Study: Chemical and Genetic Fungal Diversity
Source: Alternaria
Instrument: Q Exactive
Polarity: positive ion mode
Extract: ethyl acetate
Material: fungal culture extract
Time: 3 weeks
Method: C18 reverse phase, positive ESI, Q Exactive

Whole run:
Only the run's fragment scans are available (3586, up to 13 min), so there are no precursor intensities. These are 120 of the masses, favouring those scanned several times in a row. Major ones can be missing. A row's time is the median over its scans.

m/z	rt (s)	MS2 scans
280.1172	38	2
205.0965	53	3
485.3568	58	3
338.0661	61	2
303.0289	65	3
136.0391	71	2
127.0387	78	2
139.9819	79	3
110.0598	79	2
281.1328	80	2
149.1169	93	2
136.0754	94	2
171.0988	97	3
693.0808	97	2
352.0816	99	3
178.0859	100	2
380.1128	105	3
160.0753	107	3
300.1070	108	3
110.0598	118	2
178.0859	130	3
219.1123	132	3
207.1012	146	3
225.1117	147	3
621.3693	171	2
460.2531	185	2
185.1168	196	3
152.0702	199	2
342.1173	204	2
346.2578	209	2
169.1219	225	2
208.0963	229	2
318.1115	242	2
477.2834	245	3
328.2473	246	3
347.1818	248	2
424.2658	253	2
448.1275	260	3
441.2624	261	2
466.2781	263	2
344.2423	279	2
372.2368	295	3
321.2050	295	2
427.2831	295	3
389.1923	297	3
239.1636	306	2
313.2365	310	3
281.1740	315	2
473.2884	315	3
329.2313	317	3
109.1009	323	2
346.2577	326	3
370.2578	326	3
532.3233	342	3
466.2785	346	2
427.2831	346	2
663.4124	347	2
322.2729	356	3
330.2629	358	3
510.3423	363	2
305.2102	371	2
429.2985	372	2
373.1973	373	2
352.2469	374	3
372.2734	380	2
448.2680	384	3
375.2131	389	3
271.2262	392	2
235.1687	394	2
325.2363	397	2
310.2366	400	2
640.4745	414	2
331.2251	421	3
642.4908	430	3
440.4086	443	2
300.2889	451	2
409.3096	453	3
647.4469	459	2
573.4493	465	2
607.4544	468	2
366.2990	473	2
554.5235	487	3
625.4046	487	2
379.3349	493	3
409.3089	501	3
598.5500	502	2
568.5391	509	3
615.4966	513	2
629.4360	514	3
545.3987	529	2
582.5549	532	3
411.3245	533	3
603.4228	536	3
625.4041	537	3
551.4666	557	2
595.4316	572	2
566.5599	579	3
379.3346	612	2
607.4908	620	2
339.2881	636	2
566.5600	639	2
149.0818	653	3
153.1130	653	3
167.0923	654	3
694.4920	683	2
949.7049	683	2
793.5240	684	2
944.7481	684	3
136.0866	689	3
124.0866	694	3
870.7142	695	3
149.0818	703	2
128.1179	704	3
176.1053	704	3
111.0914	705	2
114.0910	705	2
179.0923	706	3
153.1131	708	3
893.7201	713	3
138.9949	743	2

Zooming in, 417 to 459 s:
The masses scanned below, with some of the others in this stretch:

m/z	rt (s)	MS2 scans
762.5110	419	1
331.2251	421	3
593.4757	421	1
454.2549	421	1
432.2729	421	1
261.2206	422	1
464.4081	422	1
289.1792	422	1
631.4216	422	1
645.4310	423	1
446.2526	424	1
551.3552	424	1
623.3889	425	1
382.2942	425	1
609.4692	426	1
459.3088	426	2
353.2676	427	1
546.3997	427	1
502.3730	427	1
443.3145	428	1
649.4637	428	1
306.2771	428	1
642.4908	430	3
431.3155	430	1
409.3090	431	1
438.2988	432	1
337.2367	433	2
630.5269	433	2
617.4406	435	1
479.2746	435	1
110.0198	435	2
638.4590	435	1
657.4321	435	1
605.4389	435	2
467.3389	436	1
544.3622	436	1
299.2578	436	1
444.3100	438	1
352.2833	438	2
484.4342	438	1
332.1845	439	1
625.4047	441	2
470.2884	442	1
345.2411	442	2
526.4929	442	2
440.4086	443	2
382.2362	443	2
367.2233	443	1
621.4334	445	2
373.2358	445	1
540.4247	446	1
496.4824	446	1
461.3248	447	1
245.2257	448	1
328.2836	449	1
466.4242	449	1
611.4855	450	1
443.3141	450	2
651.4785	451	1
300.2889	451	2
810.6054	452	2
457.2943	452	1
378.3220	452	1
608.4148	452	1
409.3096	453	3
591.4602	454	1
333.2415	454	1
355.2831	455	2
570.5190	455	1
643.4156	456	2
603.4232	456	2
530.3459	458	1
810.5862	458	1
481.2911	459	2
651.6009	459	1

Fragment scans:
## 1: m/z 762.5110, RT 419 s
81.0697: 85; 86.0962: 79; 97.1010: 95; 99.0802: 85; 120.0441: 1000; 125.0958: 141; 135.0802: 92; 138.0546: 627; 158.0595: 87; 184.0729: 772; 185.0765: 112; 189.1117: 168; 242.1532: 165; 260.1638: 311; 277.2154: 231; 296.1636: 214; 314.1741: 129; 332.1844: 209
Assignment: Small ions: 138.0546 C7H8NO2+, 135.0802 C9H11O+, 125.0958 C8H13O+, 99.0802 C6H11O+, 97.1010 C7H13+, 86.0962 C5H12N+, 81.0697 C6H9+.

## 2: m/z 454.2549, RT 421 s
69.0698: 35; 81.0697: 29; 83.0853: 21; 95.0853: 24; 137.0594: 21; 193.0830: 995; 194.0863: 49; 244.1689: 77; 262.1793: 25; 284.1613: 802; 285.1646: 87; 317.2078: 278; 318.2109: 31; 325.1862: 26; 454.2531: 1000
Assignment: Tentative composition C25H37NNaO5+. A better scan would help confirm this.
Peaks:
m/z 454.2531 C25H37NNaO5+ precursor
m/z 317.2078 C18H30NaO3+
m/z 284.1613 C16H23NNaO2+
m/z 244.1689 C16H22NO+
m/z 193.0830 C9H14NaO3+

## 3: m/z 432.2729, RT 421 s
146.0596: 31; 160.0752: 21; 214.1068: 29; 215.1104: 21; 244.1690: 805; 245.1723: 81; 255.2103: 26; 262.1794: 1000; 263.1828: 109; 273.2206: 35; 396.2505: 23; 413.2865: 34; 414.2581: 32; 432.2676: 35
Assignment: C25H38NO5+; most likely C25H37NO5 as [M+H]+. No structure assigned. A better scan would help confirm this.
Peaks:
m/z 262.1794 C16H24NO2+
m/z 244.1690 C16H22NO+

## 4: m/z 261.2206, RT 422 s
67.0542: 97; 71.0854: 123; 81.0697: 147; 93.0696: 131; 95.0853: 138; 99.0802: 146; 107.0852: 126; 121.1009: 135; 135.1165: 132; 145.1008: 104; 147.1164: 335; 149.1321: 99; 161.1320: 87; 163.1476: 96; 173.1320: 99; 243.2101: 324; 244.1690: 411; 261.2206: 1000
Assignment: The ion is C18H29O+. Likely class: Fatty Acyls.
Peaks:
m/z 261.2206 C18H29O+ precursor
m/z 243.2101 C18H27+
m/z 173.1320 C13H17+
m/z 163.1476 C12H19+
m/z 161.1320 C12H17+
m/z 149.1321 C11H17+
m/z 147.1164 C11H15+
m/z 145.1008 C11H13+
m/z 135.1165 C10H15+
m/z 107.0852 C8H11+
m/z 99.0802 C6H11O+
m/z 95.0853 C7H11+
m/z 93.0696 C7H9+
m/z 81.0697 C6H9+
m/z 71.0854 C5H11+
m/z 67.0542 C5H7+

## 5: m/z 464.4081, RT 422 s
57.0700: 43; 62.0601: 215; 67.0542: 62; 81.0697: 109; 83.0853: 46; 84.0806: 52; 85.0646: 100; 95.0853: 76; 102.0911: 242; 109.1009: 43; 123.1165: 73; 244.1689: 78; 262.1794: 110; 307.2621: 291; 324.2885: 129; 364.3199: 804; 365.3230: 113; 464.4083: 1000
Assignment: C29H54NO3+; most likely C29H53NO3 as [M+H]+. No structure assigned. Likely class: Fatty Acyls.
Ranked candidates for C29H53NO3 [M+H]+:
CCCCCC=CCC=CCCCCCCCC(=O)OCCN1C(C)(C)CC(O)CC1(C)C (in silico): 0.20
something else: 0.80
Peaks:
m/z 464.4083 C29H54NO3+ precursor
m/z 364.3199 C23H42NO2+
m/z 324.2885 C20H38NO2+
m/z 307.2621 C20H35O2+
m/z 244.1689 C16H22NO+
m/z 123.1165 C9H15+
m/z 109.1009 C8H13+
m/z 102.0911 C5H12NO+
m/z 95.0853 C7H11+
m/z 85.0646 C5H9O+
m/z 84.0806 C5H10N+
m/z 83.0853 C6H11+
m/z 81.0697 C6H9+
m/z 67.0542 C5H7+
m/z 62.0601 C2H8NO+
m/z 57.0700 C4H9+

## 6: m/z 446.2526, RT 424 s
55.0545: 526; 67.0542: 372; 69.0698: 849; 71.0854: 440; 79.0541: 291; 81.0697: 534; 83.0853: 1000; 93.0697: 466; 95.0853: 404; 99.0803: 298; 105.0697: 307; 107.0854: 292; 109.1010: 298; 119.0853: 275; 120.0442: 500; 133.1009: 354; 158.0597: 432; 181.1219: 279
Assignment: Tentative composition C25H36NO6+.
Peaks:
m/z 181.1219 C11H17O2+
m/z 158.0597 C10H8NO+
m/z 120.0442 C7H6NO+
m/z 119.0853 C9H11+
m/z 109.1010 C8H13+
m/z 107.0854 C8H11+
m/z 105.0697 C8H9+
m/z 99.0803 C6H11O+
m/z 95.0853 C7H11+
m/z 93.0697 C7H9+
m/z 83.0853 C6H11+
m/z 81.0697 C6H9+
m/z 79.0541 C6H7+
m/z 71.0854 C5H11+
m/z 69.0698 C5H9+
m/z 67.0542 C5H7+
m/z 55.0545 C4H7+

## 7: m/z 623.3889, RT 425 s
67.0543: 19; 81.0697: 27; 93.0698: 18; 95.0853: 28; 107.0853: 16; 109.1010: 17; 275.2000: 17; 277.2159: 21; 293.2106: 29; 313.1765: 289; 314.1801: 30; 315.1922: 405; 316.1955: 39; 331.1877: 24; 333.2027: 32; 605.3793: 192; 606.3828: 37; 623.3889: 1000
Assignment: Losses from the precursor: H2O to 605.3793. Small ions: 95.0853 C7H11+, 81.0697 C6H9+.

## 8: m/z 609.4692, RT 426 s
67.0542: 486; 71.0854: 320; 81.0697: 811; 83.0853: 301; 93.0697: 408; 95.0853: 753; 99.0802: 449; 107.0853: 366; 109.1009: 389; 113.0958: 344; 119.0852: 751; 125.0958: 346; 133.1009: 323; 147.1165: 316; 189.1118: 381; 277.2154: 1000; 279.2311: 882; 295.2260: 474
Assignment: Small ions: 147.1165 C11H15+, 125.0958 C8H13O+, 119.0852 C9H11+, 113.0958 C7H13O+, 109.1009 C8H13+, 107.0853 C8H11+, 99.0802 C6H11O+, 95.0853 C7H11+, 93.0697 C7H9+, 83.0853 C6H11+, 81.0697 C6H9+, 71.0854 C5H11+, 67.0542 C5H7+. Tentative formulas, best first: C36H65O7+, score 0.36.

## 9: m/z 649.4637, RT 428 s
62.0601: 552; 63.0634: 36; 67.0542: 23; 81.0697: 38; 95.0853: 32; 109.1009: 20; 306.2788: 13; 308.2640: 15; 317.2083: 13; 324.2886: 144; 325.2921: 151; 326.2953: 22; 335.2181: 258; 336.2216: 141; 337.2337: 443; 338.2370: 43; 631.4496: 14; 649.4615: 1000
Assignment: Small ions: 95.0853 C7H11+, 81.0697 C6H9+, 62.0601 C2H8NO+.

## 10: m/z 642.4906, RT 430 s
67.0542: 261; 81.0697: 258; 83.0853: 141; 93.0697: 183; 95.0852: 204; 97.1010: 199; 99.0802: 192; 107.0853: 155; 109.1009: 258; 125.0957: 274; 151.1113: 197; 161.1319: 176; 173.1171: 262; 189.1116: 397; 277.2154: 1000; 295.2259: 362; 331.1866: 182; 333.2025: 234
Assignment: C36H68NO8+; most likely C36H64O8 as [M+NH4]+. No structure assigned. A better scan would help confirm this.
Peaks:
m/z 295.2259 C18H31O3+
m/z 277.2154 C18H29O2+
m/z 189.1116 C9H17O4+
m/z 173.1171 C9H17O3+
m/z 161.1319 C12H17+
m/z 151.1113 C10H15O+
m/z 125.0957 C8H13O+
m/z 109.1009 C8H13+
m/z 107.0853 C8H11+
m/z 99.0802 C6H11O+
m/z 97.1010 C7H13+
m/z 95.0852 C7H11+
m/z 93.0697 C7H9+
m/z 83.0853 C6H11+
m/z 81.0697 C6H9+
m/z 67.0542 C5H7+

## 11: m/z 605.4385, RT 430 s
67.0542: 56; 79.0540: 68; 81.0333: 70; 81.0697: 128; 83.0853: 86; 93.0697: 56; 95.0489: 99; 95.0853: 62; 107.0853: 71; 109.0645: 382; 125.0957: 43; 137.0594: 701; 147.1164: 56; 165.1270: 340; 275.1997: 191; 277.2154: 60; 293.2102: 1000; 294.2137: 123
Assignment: Tentative composition C36H61O7+. A better scan would help confirm this.
Peaks:
m/z 293.2102 C18H29O3+
m/z 277.2154 C18H29O2+
m/z 275.1997 C18H27O2+
m/z 165.1270 C11H17O+
m/z 147.1164 C11H15+
m/z 137.0594 C8H9O2+
m/z 125.0957 C8H13O+
m/z 109.0645 C7H9O+
m/z 107.0853 C8H11+
m/z 95.0853 C7H11+
m/z 95.0489 C6H7O+
m/z 93.0697 C7H9+
m/z 83.0853 C6H11+
m/z 81.0697 C6H9+
m/z 81.0333 C5H5O+
m/z 79.0540 C6H7+
m/z 67.0542 C5H7+

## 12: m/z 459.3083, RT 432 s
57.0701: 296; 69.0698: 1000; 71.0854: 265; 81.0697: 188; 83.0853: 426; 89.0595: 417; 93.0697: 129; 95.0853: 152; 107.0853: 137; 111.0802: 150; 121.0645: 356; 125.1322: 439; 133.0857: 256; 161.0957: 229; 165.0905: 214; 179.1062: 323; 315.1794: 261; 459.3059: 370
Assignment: Tentative composition C28H43O5+. A better scan would help confirm this.
Peaks:
m/z 459.3059 C28H43O5+ precursor
m/z 179.1062 C11H15O2+
m/z 165.0905 C10H13O2+
m/z 161.0957 C11H13O+
m/z 125.1322 C9H17+
m/z 121.0645 C8H9O+
m/z 111.0802 C7H11O+
m/z 107.0853 C8H11+
m/z 95.0853 C7H11+
m/z 93.0697 C7H9+
m/z 83.0853 C6H11+
m/z 81.0697 C6H9+
m/z 71.0854 C5H11+
m/z 69.0698 C5H9+
m/z 57.0701 C4H9+

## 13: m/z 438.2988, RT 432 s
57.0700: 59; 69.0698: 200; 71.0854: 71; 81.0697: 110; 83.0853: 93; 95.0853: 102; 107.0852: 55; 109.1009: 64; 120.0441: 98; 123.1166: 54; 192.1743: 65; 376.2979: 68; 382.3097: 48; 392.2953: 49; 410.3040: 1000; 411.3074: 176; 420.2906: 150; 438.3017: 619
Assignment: The ion is C28H40NO3+. A better scan would help confirm this.
Peaks:
m/z 438.3017 C28H40NO3+ precursor
m/z 410.3040 C27H40NO2+
m/z 382.3097 C26H40NO+
m/z 376.2979 C27H38N+
m/z 192.1743 C13H22N+
m/z 123.1166 C9H15+
m/z 120.0441 C7H6NO+
m/z 109.1009 C8H13+
m/z 107.0852 C8H11+
m/z 95.0853 C7H11+
m/z 83.0853 C6H11+
m/z 81.0697 C6H9+
m/z 71.0854 C5H11+
m/z 69.0698 C5H9+
m/z 57.0700 C4H9+

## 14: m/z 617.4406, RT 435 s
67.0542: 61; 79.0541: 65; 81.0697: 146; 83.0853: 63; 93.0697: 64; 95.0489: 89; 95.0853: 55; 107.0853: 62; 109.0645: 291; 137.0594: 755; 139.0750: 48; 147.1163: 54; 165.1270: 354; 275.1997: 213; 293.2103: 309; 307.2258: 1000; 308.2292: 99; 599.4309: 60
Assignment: C37H61O7+; most likely C37H60O7 as [M+H]+. No structure assigned.
Peaks:
m/z 599.4309 C37H59O6+
m/z 307.2258 C19H31O3+
m/z 293.2103 C18H29O3+
m/z 275.1997 C18H27O2+
m/z 165.1270 C11H17O+
m/z 147.1163 C11H15+
m/z 139.0750 C8H11O2+
m/z 137.0594 C8H9O2+
m/z 109.0645 C7H9O+
m/z 107.0853 C8H11+
m/z 95.0853 C7H11+
m/z 95.0489 C6H7O+
m/z 93.0697 C7H9+
m/z 83.0853 C6H11+
m/z 81.0697 C6H9+
m/z 79.0541 C6H7+
m/z 67.0542 C5H7+

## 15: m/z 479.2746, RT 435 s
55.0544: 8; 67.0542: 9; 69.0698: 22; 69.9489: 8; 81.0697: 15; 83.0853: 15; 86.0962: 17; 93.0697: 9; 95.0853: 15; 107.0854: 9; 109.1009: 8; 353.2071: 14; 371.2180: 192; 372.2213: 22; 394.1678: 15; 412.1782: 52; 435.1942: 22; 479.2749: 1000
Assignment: Tentative composition C28H40NaO5+. A better scan would help confirm this.
Peaks:
m/z 479.2749 C28H40NaO5+ precursor
m/z 371.2180 C21H32NaO4+
m/z 353.2071 C21H30NaO3+
m/z 109.1009 C8H13+
m/z 107.0854 C8H11+
m/z 95.0853 C7H11+
m/z 93.0697 C7H9+
m/z 83.0853 C6H11+
m/z 81.0697 C6H9+
m/z 69.0698 C5H9+
m/z 67.0542 C5H7+
m/z 55.0544 C4H7+

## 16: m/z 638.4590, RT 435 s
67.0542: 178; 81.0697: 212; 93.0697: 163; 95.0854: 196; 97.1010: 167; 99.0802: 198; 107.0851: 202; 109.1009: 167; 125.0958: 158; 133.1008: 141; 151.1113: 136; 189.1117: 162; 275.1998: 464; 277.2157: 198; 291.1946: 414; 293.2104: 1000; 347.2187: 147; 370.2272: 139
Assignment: Tentative composition C36H64NO8+. Another ion of the same compound would help confirm this.
Peaks:
m/z 293.2104 C18H29O3+
m/z 291.1946 C18H27O3+
m/z 277.2157 C18H29O2+
m/z 275.1998 C18H27O2+
m/z 189.1117 C9H17O4+
m/z 151.1113 C10H15O+
m/z 125.0958 C8H13O+
m/z 109.1009 C8H13+
m/z 107.0851 C8H11+
m/z 99.0802 C6H11O+
m/z 97.1010 C7H13+
m/z 95.0854 C7H11+
m/z 93.0697 C7H9+
m/z 81.0697 C6H9+
m/z 67.0542 C5H7+

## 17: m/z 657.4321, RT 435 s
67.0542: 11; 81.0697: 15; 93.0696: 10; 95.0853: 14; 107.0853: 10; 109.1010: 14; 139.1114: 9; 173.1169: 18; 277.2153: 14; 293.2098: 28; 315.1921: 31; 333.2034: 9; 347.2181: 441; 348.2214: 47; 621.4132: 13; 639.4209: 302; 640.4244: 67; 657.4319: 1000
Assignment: C37H62NaO8+; most likely C37H62O8 as [M+Na]+. No structure assigned.
Peaks:
m/z 657.4319 C37H62NaO8+ precursor
m/z 639.4209 C37H60NaO7+
m/z 347.2181 C19H32NaO4+
m/z 315.1921 C18H28NaO3+
m/z 293.2098 C18H29O3+
m/z 173.1169 C9H17O3+

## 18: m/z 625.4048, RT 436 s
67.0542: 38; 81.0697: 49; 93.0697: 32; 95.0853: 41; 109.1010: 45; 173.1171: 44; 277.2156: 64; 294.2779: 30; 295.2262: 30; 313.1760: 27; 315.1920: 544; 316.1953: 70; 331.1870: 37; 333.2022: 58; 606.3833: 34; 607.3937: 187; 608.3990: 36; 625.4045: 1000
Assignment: C36H58NaO7+; most likely C36H58O7 as [M+Na]+. No structure assigned.
Peaks:
m/z 625.4045 C36H58NaO7+ precursor
m/z 607.3937 C36H56NaO6+
m/z 333.2022 C18H30NaO4+
m/z 331.1870 C18H28NaO4+
m/z 315.1920 C18H28NaO3+
m/z 313.1760 C18H26NaO3+
m/z 295.2262 C18H31O3+
m/z 277.2156 C18H29O2+
m/z 173.1171 C9H17O3+
m/z 109.1010 C8H13+
m/z 95.0853 C7H11+
m/z 93.0697 C7H9+
m/z 81.0697 C6H9+
m/z 67.0542 C5H7+

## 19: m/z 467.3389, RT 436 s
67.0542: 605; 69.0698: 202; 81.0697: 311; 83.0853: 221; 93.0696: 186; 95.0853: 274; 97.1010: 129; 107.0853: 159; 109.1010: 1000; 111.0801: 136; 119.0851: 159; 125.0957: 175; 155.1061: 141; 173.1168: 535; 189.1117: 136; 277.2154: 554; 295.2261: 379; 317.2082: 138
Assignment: Small ions: 173.1168 C9H17O3+, 155.1061 C9H15O2+, 125.0957 C8H13O+, 119.0851 C9H11+, 111.0801 C7H11O+, 109.1010 C8H13+, 107.0853 C8H11+, 97.1010 C7H13+, 95.0853 C7H11+, 93.0696 C7H9+, 83.0853 C6H11+, 81.0697 C6H9+, 69.0698 C5H9+, 67.0542 C5H7+.

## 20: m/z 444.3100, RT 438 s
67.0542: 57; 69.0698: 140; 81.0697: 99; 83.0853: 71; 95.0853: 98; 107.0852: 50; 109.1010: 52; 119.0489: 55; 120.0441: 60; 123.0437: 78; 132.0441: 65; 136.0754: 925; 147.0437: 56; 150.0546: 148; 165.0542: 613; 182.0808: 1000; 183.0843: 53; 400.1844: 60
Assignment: A weak lead: FA 18:2 amide of tyrosine, C27H41NO4, [M+H]+.
Peaks:
m/z 182.0808 C9H12NO3+
m/z 165.0542 C9H9O3+
m/z 150.0546 C8H8NO2+
m/z 147.0437 C9H7O2+
m/z 136.0754 C8H10NO+
m/z 132.0441 C8H6NO+
m/z 123.0437 C7H7O2+
m/z 120.0441 C7H6NO+
m/z 119.0489 C8H7O+
m/z 109.1010 C8H13+
m/z 107.0852 C8H11+
m/z 95.0853 C7H11+
m/z 83.0853 C6H11+
m/z 81.0697 C6H9+
m/z 69.0698 C5H9+
m/z 67.0542 C5H7+

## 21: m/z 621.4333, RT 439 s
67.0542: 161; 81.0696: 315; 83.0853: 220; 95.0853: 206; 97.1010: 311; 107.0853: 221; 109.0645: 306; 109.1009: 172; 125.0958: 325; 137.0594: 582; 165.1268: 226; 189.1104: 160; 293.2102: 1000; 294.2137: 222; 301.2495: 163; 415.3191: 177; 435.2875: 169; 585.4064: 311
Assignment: Tentative composition C36H61O8+. Another ion of the same compound would help confirm this.
Peaks:
m/z 415.3191 C27H43O3+
m/z 293.2102 C18H29O3+
m/z 165.1268 C11H17O+
m/z 137.0594 C8H9O2+
m/z 125.0958 C8H13O+
m/z 109.1009 C8H13+
m/z 109.0645 C7H9O+
m/z 107.0853 C8H11+
m/z 97.1010 C7H13+
m/z 95.0853 C7H11+
m/z 83.0853 C6H11+
m/z 81.0696 C6H9+
m/z 67.0542 C5H7+

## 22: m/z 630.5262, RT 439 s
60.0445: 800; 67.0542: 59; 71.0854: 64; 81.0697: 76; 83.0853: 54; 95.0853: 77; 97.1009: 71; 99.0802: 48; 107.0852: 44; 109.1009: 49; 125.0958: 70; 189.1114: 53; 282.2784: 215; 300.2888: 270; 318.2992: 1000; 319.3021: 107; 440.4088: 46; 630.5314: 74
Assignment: A weak lead: Cer 36:1;O6, C36H71NO7, [M+H]+.
Peaks:
m/z 630.5314 C36H72NO7+ precursor
m/z 440.4088 C27H54NO3+
m/z 318.2992 C18H40NO3+
m/z 300.2888 C18H38NO2+
m/z 282.2784 C18H36NO+
m/z 189.1114 C9H17O4+
m/z 125.0958 C8H13O+
m/z 109.1009 C8H13+
m/z 107.0852 C8H11+
m/z 99.0802 C6H11O+
m/z 97.1009 C7H13+
m/z 95.0853 C7H11+
m/z 83.0853 C6H11+
m/z 81.0697 C6H9+
m/z 71.0854 C5H11+
m/z 67.0542 C5H7+
m/z 60.0445 C2H6NO+

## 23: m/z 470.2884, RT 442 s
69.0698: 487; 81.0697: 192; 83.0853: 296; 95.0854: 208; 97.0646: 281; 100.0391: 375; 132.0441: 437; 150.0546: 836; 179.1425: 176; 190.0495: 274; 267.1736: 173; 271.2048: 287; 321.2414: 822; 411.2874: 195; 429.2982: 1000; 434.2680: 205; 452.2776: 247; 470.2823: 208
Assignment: The ion is C28H40NO5+. A better scan would help confirm this.
Peaks:
m/z 452.2776 C28H38NO4+
m/z 434.2680 C28H36NO3+
m/z 411.2874 C27H39O3+
m/z 321.2414 C20H33O3+
m/z 271.2048 C19H27O+
m/z 267.1736 C19H23O+
m/z 190.0495 C10H8NO3+
m/z 179.1425 C12H19O+
m/z 150.0546 C8H8NO2+
m/z 132.0441 C8H6NO+
m/z 100.0391 C4H6NO2+
m/z 97.0646 C6H9O+
m/z 95.0854 C7H11+
m/z 83.0853 C6H11+
m/z 81.0697 C6H9+
m/z 69.0698 C5H9+

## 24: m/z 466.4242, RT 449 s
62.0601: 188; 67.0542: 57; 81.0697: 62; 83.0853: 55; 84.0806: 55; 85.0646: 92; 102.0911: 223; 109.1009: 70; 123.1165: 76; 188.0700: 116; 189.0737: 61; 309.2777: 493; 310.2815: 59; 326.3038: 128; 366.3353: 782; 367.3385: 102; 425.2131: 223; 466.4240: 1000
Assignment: C29H56NO3+; most likely C29H55NO3 as [M+H]+. No structure assigned.
Ranked candidates for C29H55NO3 [M+H]+:
CCCCCCCCC=CCCCCCCCC(=O)OCCN1C(C)(C)CC(O)CC1(C)C (in silico): 0.12
something else: 0.88
Peaks:
m/z 466.4240 C29H56NO3+ precursor
m/z 366.3353 C23H44NO2+
m/z 326.3038 C20H40NO2+
m/z 309.2777 C20H37O2+
m/z 123.1165 C9H15+
m/z 109.1009 C8H13+
m/z 102.0911 C5H12NO+
m/z 85.0646 C5H9O+
m/z 84.0806 C5H10N+
m/z 83.0853 C6H11+
m/z 81.0697 C6H9+
m/z 67.0542 C5H7+
m/z 62.0601 C2H8NO+

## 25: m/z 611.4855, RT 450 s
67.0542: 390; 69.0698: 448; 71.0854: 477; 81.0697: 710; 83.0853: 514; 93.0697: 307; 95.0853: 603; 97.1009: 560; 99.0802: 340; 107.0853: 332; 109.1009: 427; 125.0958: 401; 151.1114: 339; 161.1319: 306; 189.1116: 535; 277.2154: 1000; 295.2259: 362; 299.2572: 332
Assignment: Tentative composition C36H67O7+.
Ranked candidates for C36H68O8 [M+H-H2O]+:
CCCCCC=CCC(O)C(O)CCCCCCCC(=O)OC(CCCCCCCC(=O)O)C(O)CCCCCCCCO (in silico): 0.07
CCCCCC=CCC(O)C(O)CCCCCCCC(=O)OC(CCCCCCCC(=O)O)C(O)CC(O)CCCCCC (in silico): 0.06
something else: 0.87
Peaks:
m/z 299.2572 C18H35O3+
m/z 295.2259 C18H31O3+
m/z 277.2154 C18H29O2+
m/z 189.1116 C9H17O4+
m/z 161.1319 C12H17+
m/z 151.1114 C10H15O+
m/z 125.0958 C8H13O+
m/z 109.1009 C8H13+
m/z 107.0853 C8H11+
m/z 99.0802 C6H11O+
m/z 97.1009 C7H13+
m/z 95.0853 C7H11+
m/z 93.0697 C7H9+
m/z 83.0853 C6H11+
m/z 81.0697 C6H9+
m/z 71.0854 C5H11+
m/z 69.0698 C5H9+
m/z 67.0542 C5H7+

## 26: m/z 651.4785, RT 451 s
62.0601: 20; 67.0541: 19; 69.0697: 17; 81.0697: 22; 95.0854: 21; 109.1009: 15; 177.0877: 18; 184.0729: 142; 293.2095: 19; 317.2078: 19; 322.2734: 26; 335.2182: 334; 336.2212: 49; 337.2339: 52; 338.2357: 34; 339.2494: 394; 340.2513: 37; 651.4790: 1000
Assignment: Small ions: 95.0854 C7H11+, 81.0697 C6H9+, 62.0601 C2H8NO+.

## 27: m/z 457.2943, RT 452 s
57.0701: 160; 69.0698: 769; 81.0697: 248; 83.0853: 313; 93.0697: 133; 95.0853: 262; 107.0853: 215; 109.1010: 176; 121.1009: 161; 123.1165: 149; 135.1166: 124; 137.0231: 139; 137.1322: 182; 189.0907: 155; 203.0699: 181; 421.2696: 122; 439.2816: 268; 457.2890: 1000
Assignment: Small ions: 137.1322 C10H17+, 135.1166 C10H15+, 123.1165 C9H15+, 109.1010 C8H13+, 107.0853 C8H11+, 95.0853 C7H11+, 93.0697 C7H9+, 83.0853 C6H11+, 81.0697 C6H9+, 69.0698 C5H9+, 57.0701 C4H9+.

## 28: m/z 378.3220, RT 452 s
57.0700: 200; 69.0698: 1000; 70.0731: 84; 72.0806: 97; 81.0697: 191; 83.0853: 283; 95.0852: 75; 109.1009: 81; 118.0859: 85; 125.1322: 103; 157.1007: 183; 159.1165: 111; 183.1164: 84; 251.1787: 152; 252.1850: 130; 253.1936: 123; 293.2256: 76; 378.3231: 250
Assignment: C28H41+; most likely C28H44O2 as [M+H-2H2O]+. No structure assigned. Likely class: Steroids and steroid derivatives. What was isolated is the M+1 isotope of that ion.

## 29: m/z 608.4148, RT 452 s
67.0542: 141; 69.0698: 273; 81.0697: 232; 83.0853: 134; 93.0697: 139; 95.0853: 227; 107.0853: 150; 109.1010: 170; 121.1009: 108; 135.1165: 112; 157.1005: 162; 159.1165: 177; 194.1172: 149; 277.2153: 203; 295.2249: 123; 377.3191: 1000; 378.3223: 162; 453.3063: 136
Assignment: C34H58NO8+; most likely C34H54O8 as [M+NH4]+. No structure assigned.
Ranked candidates for C34H54O8 [M+NH4]+:
Ergosterol peroxide glucoside, CC(C)C(C)C=CC(C)C1CCC2C1(C)CCC1C23C=CC2(CC(OC4OC(CO)C(O)C(O)C4O)CCC12C)OO3: 0.19
something else: 0.81
Peaks:
m/z 453.3063 C25H43NO6+•
m/z 277.2153 C18H29O2+
m/z 194.1172 C11H16NO2+
m/z 159.1165 C12H15+
m/z 157.1005 C12H13+
m/z 135.1165 C10H15+
m/z 109.1010 C8H13+
m/z 107.0853 C8H11+
m/z 95.0853 C7H11+
m/z 93.0697 C7H9+
m/z 83.0853 C6H11+
m/z 81.0697 C6H9+
m/z 69.0698 C5H9+
m/z 67.0542 C5H7+

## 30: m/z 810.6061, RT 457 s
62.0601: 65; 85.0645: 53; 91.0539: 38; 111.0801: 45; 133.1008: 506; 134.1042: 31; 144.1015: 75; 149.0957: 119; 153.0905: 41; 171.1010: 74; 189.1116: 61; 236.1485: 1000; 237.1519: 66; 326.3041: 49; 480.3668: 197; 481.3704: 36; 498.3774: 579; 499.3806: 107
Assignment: Small ions: 171.1010 C9H15O3+, 149.0957 C10H13O+, 144.1015 C7H14NO2+, 85.0645 C5H9O+, 62.0601 C2H8NO+.

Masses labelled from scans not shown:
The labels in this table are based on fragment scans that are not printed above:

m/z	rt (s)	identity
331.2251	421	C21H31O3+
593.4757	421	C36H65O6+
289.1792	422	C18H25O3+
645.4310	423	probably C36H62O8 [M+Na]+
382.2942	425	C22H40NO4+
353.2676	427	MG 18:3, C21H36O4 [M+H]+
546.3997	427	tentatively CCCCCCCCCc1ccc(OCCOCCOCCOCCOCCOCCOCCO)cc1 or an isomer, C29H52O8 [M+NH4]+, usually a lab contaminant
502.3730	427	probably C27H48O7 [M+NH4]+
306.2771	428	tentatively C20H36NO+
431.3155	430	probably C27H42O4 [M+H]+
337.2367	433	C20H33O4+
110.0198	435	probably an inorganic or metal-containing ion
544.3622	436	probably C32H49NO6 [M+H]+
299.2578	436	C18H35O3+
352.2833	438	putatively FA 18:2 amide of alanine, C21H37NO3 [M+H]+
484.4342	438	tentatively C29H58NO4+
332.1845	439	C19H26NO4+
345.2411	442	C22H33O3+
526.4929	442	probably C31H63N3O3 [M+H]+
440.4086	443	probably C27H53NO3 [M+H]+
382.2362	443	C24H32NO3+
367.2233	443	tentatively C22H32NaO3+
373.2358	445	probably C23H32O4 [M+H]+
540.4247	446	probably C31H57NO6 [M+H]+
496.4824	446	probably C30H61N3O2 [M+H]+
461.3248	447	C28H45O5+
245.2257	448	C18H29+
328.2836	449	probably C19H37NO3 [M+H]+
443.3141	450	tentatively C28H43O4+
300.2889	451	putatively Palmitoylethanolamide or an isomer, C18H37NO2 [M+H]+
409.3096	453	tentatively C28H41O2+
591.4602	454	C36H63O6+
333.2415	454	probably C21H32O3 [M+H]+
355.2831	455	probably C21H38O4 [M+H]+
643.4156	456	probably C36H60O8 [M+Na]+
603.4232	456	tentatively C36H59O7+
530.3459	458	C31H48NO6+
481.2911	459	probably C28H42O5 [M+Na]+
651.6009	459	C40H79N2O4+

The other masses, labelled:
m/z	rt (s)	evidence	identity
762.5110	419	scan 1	not assigned
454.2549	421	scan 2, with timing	probably [M+Na]+ of the molecule that gives 432.2729 (C25H37NO5)
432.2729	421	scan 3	probably C25H37NO5 [M+H]+
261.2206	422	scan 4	C18H29O+
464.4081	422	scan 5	probably C29H53NO3 [M+H]+
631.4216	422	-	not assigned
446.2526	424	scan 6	tentatively C25H36NO6+
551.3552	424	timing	probably [M+Na]+ of the molecule that gives 546.3997 (tentatively CCCCCCCCCc1ccc(OCCOCCOCCOCCOCCOCCOCCO)cc1 or an isomer), usually a lab contaminant
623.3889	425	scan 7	not assigned
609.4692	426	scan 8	not assigned
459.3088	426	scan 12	tentatively C28H43O5+
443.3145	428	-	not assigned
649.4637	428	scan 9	not assigned
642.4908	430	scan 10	probably C36H64O8 [M+NH4]+
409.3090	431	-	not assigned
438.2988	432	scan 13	probably C28H40NO3+
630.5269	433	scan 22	tentatively Cer 36:1;O6, C36H71NO7 [M+H]+
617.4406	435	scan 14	probably C37H60O7 [M+H]+
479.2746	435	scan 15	tentatively C28H40NaO5+
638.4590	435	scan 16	tentatively C36H64NO8+
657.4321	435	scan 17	probably C37H62O8 [M+Na]+
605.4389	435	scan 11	tentatively C36H61O7+
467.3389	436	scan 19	not assigned
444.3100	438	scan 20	tentatively FA 18:2 amide of tyrosine, C27H41NO4 [M+H]+
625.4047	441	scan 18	probably C36H58O7 [M+Na]+
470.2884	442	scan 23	probably C28H40NO5+
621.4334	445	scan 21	tentatively C36H61O8+
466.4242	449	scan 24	probably C29H55NO3 [M+H]+
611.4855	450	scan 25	tentatively C36H67O7+
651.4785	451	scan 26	not assigned
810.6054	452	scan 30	not assigned
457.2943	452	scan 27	not assigned
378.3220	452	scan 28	perhaps an isotope peak of C28H41+
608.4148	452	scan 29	probably C34H54O8 [M+NH4]+
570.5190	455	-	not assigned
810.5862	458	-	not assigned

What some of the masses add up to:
- At 421 s, 2 masses probably come from one molecule, C25H37NO5: 432.2729 [M+H]+ and 454.2549 [M+Na]+.
- At 427 s, 2 masses probably come from one molecule, tentatively CCCCCCCCCc1ccc(OCCOCCOCCOCCOCCOCCOCCO)cc1 or an isomer (C29H52O8), usually a lab contaminant: 546.3997 [M+NH4]+ and 551.3552 [M+Na]+.